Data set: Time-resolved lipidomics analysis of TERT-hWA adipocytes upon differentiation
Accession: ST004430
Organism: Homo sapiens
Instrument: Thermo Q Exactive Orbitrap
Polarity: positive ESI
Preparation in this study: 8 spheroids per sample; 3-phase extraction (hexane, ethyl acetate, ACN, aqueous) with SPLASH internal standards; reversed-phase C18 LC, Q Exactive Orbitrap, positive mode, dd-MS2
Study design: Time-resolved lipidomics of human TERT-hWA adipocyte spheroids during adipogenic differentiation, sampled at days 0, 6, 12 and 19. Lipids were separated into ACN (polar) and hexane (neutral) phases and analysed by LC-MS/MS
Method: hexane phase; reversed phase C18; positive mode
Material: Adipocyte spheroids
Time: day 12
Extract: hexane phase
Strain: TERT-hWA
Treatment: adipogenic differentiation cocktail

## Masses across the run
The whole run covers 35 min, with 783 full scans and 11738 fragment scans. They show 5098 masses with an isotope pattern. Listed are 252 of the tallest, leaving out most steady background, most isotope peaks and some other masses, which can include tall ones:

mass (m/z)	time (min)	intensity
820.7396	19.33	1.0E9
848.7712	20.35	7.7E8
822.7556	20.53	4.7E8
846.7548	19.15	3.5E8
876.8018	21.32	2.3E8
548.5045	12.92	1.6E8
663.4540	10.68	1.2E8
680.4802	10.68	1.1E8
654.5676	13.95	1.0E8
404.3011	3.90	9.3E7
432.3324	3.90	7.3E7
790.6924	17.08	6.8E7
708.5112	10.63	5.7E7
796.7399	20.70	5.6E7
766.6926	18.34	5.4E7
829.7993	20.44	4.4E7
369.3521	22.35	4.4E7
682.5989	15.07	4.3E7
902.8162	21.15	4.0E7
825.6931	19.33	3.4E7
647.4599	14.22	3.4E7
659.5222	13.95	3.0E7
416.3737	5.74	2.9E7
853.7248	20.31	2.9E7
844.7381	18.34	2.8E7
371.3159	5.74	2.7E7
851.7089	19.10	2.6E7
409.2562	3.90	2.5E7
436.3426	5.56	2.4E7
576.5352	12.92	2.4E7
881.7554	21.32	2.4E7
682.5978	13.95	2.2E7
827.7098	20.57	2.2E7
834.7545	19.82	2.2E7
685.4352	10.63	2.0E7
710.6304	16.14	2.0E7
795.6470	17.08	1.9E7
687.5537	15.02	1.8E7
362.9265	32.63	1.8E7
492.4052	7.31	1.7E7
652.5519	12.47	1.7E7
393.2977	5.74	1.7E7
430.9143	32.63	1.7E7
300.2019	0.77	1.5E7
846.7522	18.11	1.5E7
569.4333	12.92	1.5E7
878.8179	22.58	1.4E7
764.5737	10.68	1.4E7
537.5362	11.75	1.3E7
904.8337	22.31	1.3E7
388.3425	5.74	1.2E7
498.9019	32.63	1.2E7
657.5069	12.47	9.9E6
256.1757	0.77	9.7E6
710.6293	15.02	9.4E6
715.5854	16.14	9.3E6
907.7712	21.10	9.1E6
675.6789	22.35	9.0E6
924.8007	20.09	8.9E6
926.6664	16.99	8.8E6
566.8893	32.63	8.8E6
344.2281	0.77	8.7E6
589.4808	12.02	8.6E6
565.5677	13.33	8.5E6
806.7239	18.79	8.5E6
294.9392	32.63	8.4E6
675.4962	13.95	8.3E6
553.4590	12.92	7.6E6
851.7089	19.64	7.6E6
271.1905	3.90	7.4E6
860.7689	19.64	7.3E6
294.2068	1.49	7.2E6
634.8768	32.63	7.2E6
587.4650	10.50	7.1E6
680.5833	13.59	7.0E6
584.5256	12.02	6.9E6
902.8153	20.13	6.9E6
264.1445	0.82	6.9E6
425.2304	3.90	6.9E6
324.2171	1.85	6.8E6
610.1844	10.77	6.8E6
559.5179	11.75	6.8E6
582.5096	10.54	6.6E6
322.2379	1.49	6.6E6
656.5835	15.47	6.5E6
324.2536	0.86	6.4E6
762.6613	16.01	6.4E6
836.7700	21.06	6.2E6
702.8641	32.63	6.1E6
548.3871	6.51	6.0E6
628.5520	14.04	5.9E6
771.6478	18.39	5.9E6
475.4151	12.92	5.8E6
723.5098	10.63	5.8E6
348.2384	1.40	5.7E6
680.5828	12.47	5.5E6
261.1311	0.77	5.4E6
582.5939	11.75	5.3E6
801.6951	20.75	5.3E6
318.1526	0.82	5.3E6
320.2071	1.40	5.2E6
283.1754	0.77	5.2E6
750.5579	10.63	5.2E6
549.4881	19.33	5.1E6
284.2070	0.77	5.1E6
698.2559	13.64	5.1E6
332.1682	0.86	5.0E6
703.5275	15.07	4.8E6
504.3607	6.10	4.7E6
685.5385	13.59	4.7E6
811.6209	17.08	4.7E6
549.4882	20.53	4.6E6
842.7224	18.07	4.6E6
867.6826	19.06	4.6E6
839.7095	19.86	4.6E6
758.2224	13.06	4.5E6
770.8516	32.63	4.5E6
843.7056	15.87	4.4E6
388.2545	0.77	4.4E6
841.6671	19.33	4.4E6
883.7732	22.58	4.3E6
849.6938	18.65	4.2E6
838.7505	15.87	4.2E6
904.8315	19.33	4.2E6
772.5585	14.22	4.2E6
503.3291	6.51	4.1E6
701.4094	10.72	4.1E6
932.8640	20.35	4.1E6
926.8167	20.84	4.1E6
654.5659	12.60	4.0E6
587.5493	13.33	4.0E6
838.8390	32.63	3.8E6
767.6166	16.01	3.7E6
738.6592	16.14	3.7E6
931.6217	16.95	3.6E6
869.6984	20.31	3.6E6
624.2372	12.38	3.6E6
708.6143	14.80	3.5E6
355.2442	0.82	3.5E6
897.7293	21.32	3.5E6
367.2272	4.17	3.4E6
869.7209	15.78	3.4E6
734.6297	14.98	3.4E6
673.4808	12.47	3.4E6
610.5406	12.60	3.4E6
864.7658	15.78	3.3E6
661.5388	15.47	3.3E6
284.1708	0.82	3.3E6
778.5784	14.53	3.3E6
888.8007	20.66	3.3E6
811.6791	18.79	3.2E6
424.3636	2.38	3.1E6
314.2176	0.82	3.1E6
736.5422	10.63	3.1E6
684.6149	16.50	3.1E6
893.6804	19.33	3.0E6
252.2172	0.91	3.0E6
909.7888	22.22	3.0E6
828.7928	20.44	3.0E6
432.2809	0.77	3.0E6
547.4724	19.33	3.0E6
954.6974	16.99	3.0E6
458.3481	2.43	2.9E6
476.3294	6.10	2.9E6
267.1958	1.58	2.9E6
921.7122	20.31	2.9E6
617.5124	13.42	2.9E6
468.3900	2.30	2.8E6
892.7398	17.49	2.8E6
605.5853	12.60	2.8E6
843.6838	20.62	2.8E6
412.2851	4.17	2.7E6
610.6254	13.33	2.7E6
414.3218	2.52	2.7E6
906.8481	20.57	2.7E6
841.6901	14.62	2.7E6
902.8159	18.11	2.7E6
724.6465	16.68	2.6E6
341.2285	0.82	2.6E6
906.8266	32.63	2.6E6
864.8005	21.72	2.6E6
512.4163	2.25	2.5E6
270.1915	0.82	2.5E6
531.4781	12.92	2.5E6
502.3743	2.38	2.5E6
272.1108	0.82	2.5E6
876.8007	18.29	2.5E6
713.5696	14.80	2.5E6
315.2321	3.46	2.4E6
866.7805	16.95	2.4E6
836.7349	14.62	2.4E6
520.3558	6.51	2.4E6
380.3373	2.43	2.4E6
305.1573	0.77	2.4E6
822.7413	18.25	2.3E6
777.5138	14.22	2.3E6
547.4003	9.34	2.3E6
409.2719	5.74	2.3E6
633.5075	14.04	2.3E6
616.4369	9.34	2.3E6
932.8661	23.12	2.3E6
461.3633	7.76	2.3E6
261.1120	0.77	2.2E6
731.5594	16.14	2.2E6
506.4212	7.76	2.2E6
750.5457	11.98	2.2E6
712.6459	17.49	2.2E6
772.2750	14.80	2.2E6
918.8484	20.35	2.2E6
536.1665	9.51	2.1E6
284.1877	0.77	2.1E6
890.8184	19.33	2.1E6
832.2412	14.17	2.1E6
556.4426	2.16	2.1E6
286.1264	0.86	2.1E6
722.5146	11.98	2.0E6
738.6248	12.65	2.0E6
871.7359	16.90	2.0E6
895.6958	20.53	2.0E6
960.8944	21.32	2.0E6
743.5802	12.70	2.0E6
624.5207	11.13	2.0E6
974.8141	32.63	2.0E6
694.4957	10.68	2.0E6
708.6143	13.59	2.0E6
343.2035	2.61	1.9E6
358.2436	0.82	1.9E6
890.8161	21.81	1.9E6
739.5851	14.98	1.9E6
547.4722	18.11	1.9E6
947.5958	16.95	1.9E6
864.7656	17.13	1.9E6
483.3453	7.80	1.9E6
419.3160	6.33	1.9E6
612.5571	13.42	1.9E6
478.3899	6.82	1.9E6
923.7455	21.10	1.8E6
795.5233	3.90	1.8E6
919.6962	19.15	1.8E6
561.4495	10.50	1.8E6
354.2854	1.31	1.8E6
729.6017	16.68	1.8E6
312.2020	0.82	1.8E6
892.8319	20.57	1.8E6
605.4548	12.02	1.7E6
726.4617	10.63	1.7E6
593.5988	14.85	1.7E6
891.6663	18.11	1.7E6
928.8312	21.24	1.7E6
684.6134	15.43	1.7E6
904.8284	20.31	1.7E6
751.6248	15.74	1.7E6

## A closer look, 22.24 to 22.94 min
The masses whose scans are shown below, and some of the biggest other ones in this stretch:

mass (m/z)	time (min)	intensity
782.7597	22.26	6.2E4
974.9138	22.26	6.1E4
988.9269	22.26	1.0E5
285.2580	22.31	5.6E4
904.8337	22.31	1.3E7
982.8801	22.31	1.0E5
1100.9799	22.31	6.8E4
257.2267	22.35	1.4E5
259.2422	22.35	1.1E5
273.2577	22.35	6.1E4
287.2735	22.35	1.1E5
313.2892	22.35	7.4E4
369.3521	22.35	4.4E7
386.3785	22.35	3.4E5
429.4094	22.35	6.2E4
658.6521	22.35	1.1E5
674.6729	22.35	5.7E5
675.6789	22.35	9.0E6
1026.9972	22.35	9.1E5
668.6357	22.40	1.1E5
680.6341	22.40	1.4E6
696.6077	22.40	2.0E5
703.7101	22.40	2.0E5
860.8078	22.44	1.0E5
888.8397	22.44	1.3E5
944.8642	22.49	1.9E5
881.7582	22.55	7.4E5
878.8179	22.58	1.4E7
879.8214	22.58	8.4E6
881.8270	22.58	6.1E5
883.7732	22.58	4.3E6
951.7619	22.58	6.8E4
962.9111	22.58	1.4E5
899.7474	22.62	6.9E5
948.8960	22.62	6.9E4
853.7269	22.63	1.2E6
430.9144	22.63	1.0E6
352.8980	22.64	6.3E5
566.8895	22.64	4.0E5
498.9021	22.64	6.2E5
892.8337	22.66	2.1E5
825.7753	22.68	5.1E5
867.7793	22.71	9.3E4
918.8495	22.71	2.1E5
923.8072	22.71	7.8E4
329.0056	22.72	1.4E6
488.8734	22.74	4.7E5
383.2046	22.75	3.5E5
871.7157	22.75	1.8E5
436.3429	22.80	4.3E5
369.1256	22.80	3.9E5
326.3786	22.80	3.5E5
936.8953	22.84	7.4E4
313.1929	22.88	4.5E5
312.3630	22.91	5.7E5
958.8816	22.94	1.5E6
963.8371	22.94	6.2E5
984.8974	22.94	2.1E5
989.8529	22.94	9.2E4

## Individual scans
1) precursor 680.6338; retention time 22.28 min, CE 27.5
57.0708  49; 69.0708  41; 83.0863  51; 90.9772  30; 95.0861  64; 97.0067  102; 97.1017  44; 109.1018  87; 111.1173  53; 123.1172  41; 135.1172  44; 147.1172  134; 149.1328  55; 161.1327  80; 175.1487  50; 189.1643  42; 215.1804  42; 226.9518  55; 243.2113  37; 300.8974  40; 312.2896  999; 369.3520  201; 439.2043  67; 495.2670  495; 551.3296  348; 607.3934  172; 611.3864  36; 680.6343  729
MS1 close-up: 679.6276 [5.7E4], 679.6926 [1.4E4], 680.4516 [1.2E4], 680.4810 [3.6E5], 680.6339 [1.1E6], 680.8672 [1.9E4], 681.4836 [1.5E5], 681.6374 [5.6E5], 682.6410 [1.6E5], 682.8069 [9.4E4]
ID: Low-mass fragments fit 161.1327 C12H17+, 149.1328 C11H17+, 147.1172 C11H15+, 111.1173 C8H15+, 109.1018 C8H13+, 95.0861 C7H11+, 83.0863 C6H11+. No confident formula. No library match.

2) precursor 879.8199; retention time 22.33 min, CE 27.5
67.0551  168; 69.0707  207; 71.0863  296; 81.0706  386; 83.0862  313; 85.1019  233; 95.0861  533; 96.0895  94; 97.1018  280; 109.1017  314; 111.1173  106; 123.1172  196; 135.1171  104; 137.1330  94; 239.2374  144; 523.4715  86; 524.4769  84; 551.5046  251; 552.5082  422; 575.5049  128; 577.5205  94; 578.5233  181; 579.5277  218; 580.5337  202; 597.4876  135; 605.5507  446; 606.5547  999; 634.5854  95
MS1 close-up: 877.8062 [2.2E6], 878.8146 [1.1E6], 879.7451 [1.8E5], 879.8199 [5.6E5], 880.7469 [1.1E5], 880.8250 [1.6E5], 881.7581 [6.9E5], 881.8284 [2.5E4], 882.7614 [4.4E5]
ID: The ion is C55H108NO6+. (p = 0.98) Class: Glycerolipids. What was isolated is the M+1 isotope of that ion.

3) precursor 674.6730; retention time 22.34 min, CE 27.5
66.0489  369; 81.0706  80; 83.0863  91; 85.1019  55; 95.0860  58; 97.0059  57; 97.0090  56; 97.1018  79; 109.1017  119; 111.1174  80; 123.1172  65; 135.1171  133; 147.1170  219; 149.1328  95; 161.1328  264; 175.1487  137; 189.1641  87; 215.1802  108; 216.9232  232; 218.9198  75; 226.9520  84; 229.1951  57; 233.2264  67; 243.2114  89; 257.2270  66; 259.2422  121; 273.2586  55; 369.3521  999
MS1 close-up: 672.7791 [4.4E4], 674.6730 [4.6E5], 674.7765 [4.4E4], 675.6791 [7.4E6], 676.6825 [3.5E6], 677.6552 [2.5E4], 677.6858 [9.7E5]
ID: Low-mass fragments fit 161.1328 C12H17+, 149.1328 C11H17+, 147.1170 C11H15+, 135.1171 C10H15+, 123.1172 C9H15+, 111.1174 C8H15+, 109.1017 C8H13+, 97.1018 C7H13+, 95.0860 C7H11+, 85.1019 C6H13+, 83.0863 C6H11+, 81.0706 C6H9+. No confident formula. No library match.

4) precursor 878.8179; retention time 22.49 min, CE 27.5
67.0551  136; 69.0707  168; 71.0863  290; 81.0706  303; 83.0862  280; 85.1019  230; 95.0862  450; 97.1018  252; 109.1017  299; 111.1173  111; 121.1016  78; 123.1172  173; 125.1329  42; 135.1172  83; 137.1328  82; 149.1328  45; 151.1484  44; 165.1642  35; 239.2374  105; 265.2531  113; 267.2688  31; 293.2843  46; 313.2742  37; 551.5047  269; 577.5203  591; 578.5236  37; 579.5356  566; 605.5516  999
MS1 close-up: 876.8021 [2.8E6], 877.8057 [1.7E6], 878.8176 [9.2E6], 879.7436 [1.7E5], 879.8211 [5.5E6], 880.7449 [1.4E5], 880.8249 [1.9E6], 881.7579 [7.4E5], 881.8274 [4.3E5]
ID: Lipid: TG 52:1 (C55H104O6, [M+NH4]+). Sum composition; the individual chains are not resolved.
Fragment ions: m/z 605.5516 C39H73O4+; m/z 579.5356 C37H71O4+; m/z 577.5203 C37H69O4+; m/z 551.5047 C35H67O4+; m/z 293.2843 C20H37O+; m/z 265.2531 C18H33O+; m/z 239.2374 C16H31O+; m/z 151.1484 C11H19+; m/z 149.1328 C11H17+; m/z 137.1328 C10H17+; m/z 135.1172 C10H15+; m/z 125.1329 C9H17+; m/z 123.1172 C9H15+; m/z 121.1016 C9H13+; m/z 111.1173 C8H15+; m/z 109.1017 C8H13+; m/z 97.1018 C7H13+; m/z 95.0862 C7H11+; m/z 85.1019 C6H13+; m/z 83.0862 C6H11+; m/z 81.0706 C6H9+; m/z 71.0863 C5H11+; m/z 69.0707 C5H9+; m/z 67.0551 C5H7+

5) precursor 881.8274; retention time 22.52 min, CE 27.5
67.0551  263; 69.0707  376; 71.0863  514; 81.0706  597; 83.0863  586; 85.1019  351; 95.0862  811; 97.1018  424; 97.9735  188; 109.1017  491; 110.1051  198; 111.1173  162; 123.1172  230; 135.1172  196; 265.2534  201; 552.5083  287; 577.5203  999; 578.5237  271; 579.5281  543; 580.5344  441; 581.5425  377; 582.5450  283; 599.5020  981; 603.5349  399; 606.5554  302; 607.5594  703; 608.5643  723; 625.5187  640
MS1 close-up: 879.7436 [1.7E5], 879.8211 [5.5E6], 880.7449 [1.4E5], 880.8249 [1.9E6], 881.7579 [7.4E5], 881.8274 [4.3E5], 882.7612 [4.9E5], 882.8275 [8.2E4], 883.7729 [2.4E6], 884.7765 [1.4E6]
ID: The ion is C54H109N2O6+. This ion alone may not settle the call. (p = 0.96) The spectrum may be mixed.
Fragment ions: m/z 608.5643 C38H74NO4+; m/z 603.5349 C34H71N2O6+; m/z 599.5020 C34H67N2O6+; m/z 580.5344 C36H70NO4+; m/z 265.2534 C18H33O+; m/z 135.1172 C10H15+; m/z 123.1172 C9H15+; m/z 111.1173 C8H15+; m/z 109.1017 C8H13+; m/z 97.1018 C7H13+; m/z 95.0862 C7H11+; m/z 85.1019 C6H13+; m/z 83.0863 C6H11+; m/z 81.0706 C6H9+; m/z 71.0863 C5H11+; m/z 69.0707 C5H9+; m/z 67.0551 C5H7+

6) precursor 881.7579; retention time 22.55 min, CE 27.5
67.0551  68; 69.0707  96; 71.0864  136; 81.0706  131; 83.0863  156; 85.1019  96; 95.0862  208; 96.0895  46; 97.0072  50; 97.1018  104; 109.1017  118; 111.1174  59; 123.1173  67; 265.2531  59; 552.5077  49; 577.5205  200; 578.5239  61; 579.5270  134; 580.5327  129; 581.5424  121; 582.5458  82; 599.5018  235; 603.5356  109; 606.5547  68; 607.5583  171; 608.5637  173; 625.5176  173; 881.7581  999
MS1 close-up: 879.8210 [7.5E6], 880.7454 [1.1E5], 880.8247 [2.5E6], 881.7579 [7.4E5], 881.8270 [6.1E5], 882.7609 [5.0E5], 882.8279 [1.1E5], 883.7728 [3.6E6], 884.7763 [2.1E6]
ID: Likely formula C55H102O6 ([M+Na]+, ion C55H102NaO6+). (p = 0.87). Class: Glycerolipids.
Fragment ions: m/z 881.7581 C55H102NaO6+ (precursor); m/z 625.5176 C39H70NaO4+; m/z 599.5018 C37H68NaO4+; m/z 265.2531 C18H33O+; m/z 123.1173 C9H15+; m/z 111.1174 C8H15+; m/z 109.1017 C8H13+; m/z 97.1018 C7H13+; m/z 95.0862 C7H11+; m/z 85.1019 C6H13+; m/z 83.0863 C6H11+; m/z 81.0706 C6H9+; m/z 71.0864 C5H11+; m/z 69.0707 C5H9+; m/z 67.0551 C5H7+

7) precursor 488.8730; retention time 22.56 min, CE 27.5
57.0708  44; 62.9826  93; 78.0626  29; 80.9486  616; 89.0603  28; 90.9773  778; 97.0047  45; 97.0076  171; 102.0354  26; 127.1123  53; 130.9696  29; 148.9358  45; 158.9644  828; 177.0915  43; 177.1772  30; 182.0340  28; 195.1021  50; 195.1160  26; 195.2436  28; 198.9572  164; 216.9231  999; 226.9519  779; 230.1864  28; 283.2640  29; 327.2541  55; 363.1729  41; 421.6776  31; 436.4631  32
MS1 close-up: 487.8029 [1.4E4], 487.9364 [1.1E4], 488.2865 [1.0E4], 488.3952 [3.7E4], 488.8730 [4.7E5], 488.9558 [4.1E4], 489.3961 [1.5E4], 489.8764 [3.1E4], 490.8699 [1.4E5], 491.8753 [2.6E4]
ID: Likely inorganic or metal-containing ion. (p = 0.80)

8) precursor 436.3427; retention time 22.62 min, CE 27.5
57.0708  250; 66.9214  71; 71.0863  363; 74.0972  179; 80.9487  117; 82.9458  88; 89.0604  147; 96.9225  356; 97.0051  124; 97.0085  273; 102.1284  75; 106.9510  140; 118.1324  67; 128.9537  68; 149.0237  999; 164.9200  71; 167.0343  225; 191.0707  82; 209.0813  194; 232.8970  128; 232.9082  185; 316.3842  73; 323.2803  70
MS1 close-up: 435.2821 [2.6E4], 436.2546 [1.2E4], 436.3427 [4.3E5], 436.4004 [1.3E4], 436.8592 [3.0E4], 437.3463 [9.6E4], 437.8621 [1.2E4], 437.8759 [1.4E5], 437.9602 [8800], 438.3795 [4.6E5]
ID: Likely formula C26H42O4 ([M+NH4]+, ion C26H46NO4+). (p = 0.97).
Fragment ions: m/z 209.0813 C11H13O4+; m/z 191.0707 C11H11O3+; m/z 167.0343 C8H7O4+; m/z 149.0237 C8H5O3+; m/z 71.0863 C5H11+; m/z 57.0708 C4H9+
Candidates for C26H42O4 [M+NH4]+, with the chance of each: Diisononyl phthalate, CC(C)CCCCCCOC(=O)c1ccccc1C(=O)OCCCCCCC(C)C: 26%; 3-O-pentadecyl 1-O-propyl benzene-1,3-dicarboxylate, CCCCCCCCCCCCCCCOC(=O)c1cccc(C(=O)OCCC)c1: 6%; Dinonyl phthalate, CCCCCCCCCOC(=O)c1ccccc1C(=O)OCCCCCCCCC: 4%; bis(2-ethylheptyl) benzene-1,2-dicarboxylate, CCCCCC(CC)COC(=O)c1ccccc1C(=O)OCC(CC)CCCCC: 4%; other: 60%

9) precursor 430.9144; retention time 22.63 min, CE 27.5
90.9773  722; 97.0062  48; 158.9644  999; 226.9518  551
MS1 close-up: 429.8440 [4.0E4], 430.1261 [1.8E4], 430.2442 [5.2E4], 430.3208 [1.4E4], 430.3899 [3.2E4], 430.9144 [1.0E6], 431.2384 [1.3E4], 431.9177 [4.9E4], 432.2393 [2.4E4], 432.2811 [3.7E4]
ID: Likely salt cluster ion. (p = 0.84)

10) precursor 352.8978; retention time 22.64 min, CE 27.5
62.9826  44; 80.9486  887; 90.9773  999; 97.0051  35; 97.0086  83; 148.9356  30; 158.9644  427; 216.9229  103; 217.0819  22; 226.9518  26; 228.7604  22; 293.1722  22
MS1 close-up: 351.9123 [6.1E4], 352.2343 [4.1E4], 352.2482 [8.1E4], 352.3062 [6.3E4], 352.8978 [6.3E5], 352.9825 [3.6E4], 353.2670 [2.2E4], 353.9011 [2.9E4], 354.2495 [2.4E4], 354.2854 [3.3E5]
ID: Likely inorganic or metal-containing ion. (p = 0.80)

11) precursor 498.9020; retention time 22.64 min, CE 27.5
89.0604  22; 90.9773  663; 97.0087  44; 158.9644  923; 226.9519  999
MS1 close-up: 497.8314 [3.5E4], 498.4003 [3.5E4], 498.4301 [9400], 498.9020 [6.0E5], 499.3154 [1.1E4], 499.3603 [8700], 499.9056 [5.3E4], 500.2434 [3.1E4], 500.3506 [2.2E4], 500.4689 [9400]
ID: Likely salt cluster ion. (p = 0.96)

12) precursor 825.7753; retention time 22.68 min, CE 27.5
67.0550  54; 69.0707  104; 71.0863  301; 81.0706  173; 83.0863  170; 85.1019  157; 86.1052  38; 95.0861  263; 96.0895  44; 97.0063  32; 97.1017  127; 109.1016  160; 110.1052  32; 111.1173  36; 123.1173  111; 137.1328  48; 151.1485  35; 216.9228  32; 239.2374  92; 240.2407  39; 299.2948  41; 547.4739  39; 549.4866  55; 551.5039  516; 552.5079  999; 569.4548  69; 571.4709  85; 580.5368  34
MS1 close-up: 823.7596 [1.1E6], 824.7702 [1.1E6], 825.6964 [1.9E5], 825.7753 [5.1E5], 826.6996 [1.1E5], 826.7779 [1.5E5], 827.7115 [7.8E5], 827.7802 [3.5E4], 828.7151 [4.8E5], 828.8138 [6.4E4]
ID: Low-mass fragments fit 123.1173 C9H15+, 109.1016 C8H13+, 97.1017 C7H13+, 95.0861 C7H11+, 85.1019 C6H13+, 83.0863 C6H11+, 81.0706 C6H9+, 71.0863 C5H11+, 69.0707 C5H9+, 67.0550 C5H7+. No confident formula. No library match.

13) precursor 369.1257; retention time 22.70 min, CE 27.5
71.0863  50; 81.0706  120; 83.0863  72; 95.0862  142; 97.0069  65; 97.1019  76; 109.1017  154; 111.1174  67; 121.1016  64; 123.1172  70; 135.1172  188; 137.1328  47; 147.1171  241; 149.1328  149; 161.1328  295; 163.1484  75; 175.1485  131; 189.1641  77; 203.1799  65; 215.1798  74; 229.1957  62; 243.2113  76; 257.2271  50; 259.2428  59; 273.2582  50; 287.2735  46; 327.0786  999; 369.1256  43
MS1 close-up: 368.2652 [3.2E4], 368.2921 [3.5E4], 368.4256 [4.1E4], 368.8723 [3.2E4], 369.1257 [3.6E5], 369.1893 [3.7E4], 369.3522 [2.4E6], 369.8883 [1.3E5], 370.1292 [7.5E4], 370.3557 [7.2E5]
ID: [M+H]+ of C21H21O4P; a weak lead is 2-Isopropylphenyl diphenyl phosphate, CC(C)c1ccccc1OP(=O)(Oc1ccccc1)Oc1ccccc1 or something close to it. A better scan would help confirm this. (p = 0.69) The spectrum may be mixed.
Fragment ions: m/z 369.1256 C21H22O4P+ (precursor); m/z 327.0786 C18H16O4P+ (loss of C3H6); m/z 161.1328 C12H17+; m/z 149.1328 C11H17+; m/z 147.1171 C11H15+; m/z 135.1172 C10H15+; m/z 123.1172 C9H15+; m/z 121.1016 C9H13+; m/z 111.1174 C8H15+; m/z 109.1017 C8H13+; m/z 97.1019 C7H13+; m/z 95.0862 C7H11+; m/z 83.0863 C6H11+; m/z 81.0706 C6H9+; m/z 71.0863 C5H11+
Candidates for C21H21O4P [M+H]+, with the chance of each: 2-Isopropylphenyl diphenyl phosphate, CC(C)c1ccccc1OP(=O)(Oc1ccccc1)Oc1ccccc1: 28%; diphenyl (4-propan-2-ylphenyl) phosphate, CC(C)c1ccc(OP(=O)(Oc2ccccc2)Oc2ccccc2)cc1: 5%; other: 67%

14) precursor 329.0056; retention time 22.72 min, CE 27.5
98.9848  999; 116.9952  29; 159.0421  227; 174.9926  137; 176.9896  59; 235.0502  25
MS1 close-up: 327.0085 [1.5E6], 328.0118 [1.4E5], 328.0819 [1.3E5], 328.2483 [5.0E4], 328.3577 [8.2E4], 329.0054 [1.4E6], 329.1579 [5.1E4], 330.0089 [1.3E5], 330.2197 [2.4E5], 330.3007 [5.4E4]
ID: Best ion formula, uncertain: C9H19Cl3O4P+. What was isolated is the M+2 isotope of that ion.

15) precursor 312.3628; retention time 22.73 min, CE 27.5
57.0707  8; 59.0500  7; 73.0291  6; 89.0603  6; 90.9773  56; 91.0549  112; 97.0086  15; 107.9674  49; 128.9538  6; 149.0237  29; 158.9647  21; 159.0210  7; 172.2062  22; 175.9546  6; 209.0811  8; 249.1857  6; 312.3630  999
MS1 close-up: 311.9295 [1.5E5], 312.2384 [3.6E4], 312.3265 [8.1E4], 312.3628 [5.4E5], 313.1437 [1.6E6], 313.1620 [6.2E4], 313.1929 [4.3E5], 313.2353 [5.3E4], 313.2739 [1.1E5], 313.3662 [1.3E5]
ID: Low-mass fragments fit 172.2062 C11H26N+, 91.0549 C7H7+, 89.0603 C4H9O2+, 73.0291 C3H5O2+, 59.0500 C3H7O+, 57.0707 C4H9+. Commonly read as 91.0549 (benzyl or tropylium), though other structures fit. No confident formula. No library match.

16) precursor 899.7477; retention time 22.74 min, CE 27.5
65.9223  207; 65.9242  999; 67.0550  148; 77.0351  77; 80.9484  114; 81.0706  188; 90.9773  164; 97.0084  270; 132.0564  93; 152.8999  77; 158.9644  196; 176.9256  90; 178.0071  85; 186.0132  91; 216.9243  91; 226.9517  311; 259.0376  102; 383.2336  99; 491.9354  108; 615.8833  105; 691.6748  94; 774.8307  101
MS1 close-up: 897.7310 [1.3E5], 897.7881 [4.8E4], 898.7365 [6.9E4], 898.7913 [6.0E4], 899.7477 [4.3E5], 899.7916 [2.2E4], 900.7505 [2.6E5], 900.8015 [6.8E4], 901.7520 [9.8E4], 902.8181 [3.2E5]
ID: This mass peaks at the same time as that of scan 4, and together they fit one molecule, C55H104O6, as [M+NH4]+ there and [M+K]+ here. The ion is then C55H104KO6+.

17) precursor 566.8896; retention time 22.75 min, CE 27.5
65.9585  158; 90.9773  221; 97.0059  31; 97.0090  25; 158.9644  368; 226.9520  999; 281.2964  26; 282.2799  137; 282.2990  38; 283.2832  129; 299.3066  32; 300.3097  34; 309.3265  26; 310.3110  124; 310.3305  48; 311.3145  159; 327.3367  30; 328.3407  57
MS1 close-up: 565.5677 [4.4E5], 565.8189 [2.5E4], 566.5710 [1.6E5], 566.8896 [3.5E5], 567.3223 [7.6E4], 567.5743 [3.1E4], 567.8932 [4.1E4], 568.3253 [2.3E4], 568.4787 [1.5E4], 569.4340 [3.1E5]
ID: Likely salt cluster ion. (p = 0.82)

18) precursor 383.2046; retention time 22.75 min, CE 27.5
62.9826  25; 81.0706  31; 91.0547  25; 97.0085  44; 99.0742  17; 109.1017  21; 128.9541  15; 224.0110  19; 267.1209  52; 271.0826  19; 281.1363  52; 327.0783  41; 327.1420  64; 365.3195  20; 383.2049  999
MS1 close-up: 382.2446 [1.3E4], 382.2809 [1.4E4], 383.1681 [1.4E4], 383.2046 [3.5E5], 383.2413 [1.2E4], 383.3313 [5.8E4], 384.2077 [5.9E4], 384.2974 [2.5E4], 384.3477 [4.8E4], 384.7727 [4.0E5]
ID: Tentatively Tributyl citrate, CCCCOC(=O)CC(O)(CC(=O)OCCCC)C(=O)OCCCC (C18H32O7, [M+Na]+). (p = 0.66). Class: Carboxylic acids and derivatives.
Fragment ions: m/z 383.2049 C18H32NaO7+ (precursor); m/z 327.1420 C14H24NaO7+ (loss of C4H8); m/z 281.1363 C13H22NaO5+; m/z 267.1209 C12H20NaO5+; m/z 109.1017 C8H13+; m/z 91.0547 C7H7+; m/z 81.0706 C6H9+
Candidates for C18H32O7 [M+Na]+, with the chance of each: Tributyl citrate, CCCCOC(=O)CC(O)(CC(=O)OCCCC)C(=O)OCCCC: 66%; other: 34%

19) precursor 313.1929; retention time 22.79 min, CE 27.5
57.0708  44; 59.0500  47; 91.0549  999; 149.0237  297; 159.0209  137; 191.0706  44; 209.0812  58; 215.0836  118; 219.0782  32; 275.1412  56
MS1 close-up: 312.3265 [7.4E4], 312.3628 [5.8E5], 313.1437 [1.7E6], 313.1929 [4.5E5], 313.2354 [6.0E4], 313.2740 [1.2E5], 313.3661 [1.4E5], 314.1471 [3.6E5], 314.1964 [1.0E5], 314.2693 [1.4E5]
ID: Low-mass fragments fit 91.0549 C7H7+. Commonly read as 91.0549 (benzyl or tropylium), though other structures fit. Ranked ion formulas (unconfirmed): C17H30O3P+, score 0.37. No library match. The spectrum may be mixed.

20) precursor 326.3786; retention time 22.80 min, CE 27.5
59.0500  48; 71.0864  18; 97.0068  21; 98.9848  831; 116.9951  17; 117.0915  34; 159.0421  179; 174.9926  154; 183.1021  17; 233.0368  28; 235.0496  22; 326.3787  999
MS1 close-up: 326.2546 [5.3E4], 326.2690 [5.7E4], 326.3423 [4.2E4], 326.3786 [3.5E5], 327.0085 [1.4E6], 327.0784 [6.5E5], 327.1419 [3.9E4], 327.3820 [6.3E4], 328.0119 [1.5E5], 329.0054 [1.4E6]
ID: Best ion formula, uncertain: C22H48N+. Some main peaks are unassigned, so the spectrum may be mixed.

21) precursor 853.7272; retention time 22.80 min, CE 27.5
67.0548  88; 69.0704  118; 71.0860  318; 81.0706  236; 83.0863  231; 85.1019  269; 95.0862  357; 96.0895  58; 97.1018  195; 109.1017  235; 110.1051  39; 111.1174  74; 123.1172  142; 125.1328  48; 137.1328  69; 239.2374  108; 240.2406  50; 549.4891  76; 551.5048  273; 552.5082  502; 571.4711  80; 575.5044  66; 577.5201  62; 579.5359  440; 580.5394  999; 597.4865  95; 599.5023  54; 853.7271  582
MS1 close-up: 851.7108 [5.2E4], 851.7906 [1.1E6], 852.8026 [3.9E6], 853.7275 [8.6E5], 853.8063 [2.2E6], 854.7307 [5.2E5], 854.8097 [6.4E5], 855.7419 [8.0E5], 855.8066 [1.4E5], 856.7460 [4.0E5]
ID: The ion is C53H98NaO6+. (p = 0.94) Class: Glycerolipids. A better scan would help confirm this. The spectrum may be mixed.
Fragment ions: m/z 853.7271 C53H98NaO6+ (precursor); m/z 599.5023 C37H68NaO4+; m/z 597.4865 C37H66NaO4+; m/z 571.4711 C35H64NaO4+; m/z 239.2374 C16H31O+; m/z 137.1328 C10H17+; m/z 125.1328 C9H17+; m/z 123.1172 C9H15+; m/z 111.1174 C8H15+; m/z 109.1017 C8H13+; m/z 97.1018 C7H13+; m/z 95.0862 C7H11+; m/z 85.1019 C6H13+; m/z 83.0863 C6H11+; m/z 81.0706 C6H9+; m/z 71.0860 C5H11+; m/z 69.0704 C5H9+; m/z 67.0548 C5H7+

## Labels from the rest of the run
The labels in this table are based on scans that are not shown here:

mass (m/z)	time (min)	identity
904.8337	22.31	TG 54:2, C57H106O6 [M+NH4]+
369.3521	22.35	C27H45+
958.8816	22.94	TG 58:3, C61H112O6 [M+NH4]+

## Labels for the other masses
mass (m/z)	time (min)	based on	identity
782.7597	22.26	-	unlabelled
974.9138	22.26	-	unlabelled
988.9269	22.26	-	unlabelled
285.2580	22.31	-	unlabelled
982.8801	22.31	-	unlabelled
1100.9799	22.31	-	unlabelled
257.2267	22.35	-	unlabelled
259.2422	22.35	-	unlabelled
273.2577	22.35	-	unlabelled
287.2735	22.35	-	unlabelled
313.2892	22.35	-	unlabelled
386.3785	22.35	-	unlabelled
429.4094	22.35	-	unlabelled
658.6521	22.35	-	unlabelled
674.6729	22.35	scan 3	unlabelled
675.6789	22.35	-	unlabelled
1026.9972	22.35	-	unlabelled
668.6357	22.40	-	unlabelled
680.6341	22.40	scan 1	unlabelled
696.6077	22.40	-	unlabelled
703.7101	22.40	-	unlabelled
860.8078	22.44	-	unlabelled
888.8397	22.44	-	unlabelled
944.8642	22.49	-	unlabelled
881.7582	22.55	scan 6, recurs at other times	probably C55H102O6 [M+Na]+ (perhaps background, or a peak's tail)
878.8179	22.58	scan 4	TG 52:1, C55H104O6 [M+NH4]+
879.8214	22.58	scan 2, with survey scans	probably an isotope peak of 878.8179
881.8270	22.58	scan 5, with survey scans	probably an isotope peak of 878.8179, and not the ion that its scan alone suggests
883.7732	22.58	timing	probably [M+Na]+ of the molecule that gives 878.8179 (TG 52:1)
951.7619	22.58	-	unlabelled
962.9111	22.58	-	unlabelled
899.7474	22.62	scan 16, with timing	probably [M+K]+ of the molecule that gives 878.8179 (TG 52:1)
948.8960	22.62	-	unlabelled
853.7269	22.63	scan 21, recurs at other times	probably C53H98NaO6+ (the spectrum may be mixed) (perhaps background, or a peak's tail)
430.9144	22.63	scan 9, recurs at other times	probably a salt cluster ion (perhaps background, or a peak's tail)
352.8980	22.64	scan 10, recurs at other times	probably an inorganic or metal-containing ion (perhaps background, or a peak's tail)
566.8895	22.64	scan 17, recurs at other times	probably a salt cluster ion (perhaps background, or a peak's tail)
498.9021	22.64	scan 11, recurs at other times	probably a salt cluster ion (perhaps background, or a peak's tail)
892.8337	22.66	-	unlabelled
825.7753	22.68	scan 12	unlabelled
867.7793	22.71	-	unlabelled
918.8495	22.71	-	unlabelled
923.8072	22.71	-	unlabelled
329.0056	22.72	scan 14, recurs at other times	perhaps an isotope peak of C9H19Cl3O4P+ (perhaps background, or a peak's tail)
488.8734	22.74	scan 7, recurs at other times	probably an inorganic or metal-containing ion (perhaps background, or a peak's tail)
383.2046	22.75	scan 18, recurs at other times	tentatively Tributyl citrate, C18H32O7 [M+Na]+, usually a lab contaminant (perhaps background, or a peak's tail)
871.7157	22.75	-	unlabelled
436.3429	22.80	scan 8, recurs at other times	probably C26H42O4 [M+NH4]+ (perhaps background, or a peak's tail)
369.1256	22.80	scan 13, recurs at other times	tentatively 2-Isopropylphenyl diphenyl phosphate or an isomer, C21H21O4P [M+H]+ (the spectrum may be mixed), usually a lab contaminant (perhaps background, or a peak's tail)
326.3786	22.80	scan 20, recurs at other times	tentatively C22H48N+ (the spectrum may be mixed) (perhaps background, or a peak's tail)
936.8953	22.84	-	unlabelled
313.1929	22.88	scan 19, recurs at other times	unlabelled (perhaps background, or a peak's tail)
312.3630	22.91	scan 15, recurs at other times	unlabelled (perhaps background, or a peak's tail)
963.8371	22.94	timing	probably [M+Na]+ of the molecule that gives 958.8816 (TG 58:3)
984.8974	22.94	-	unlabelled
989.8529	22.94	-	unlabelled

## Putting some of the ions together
- At 22.58 min, 3 masses probably come from one molecule, TG 52:1 (C55H104O6): 878.8179 [M+NH4]+, 883.7732 [M+Na]+ and 899.7474 [M+K]+.
- At 22.94 min, 2 masses probably come from one molecule, TG 58:3 (C61H112O6): 958.8816 [M+NH4]+ and 963.8371 [M+Na]+.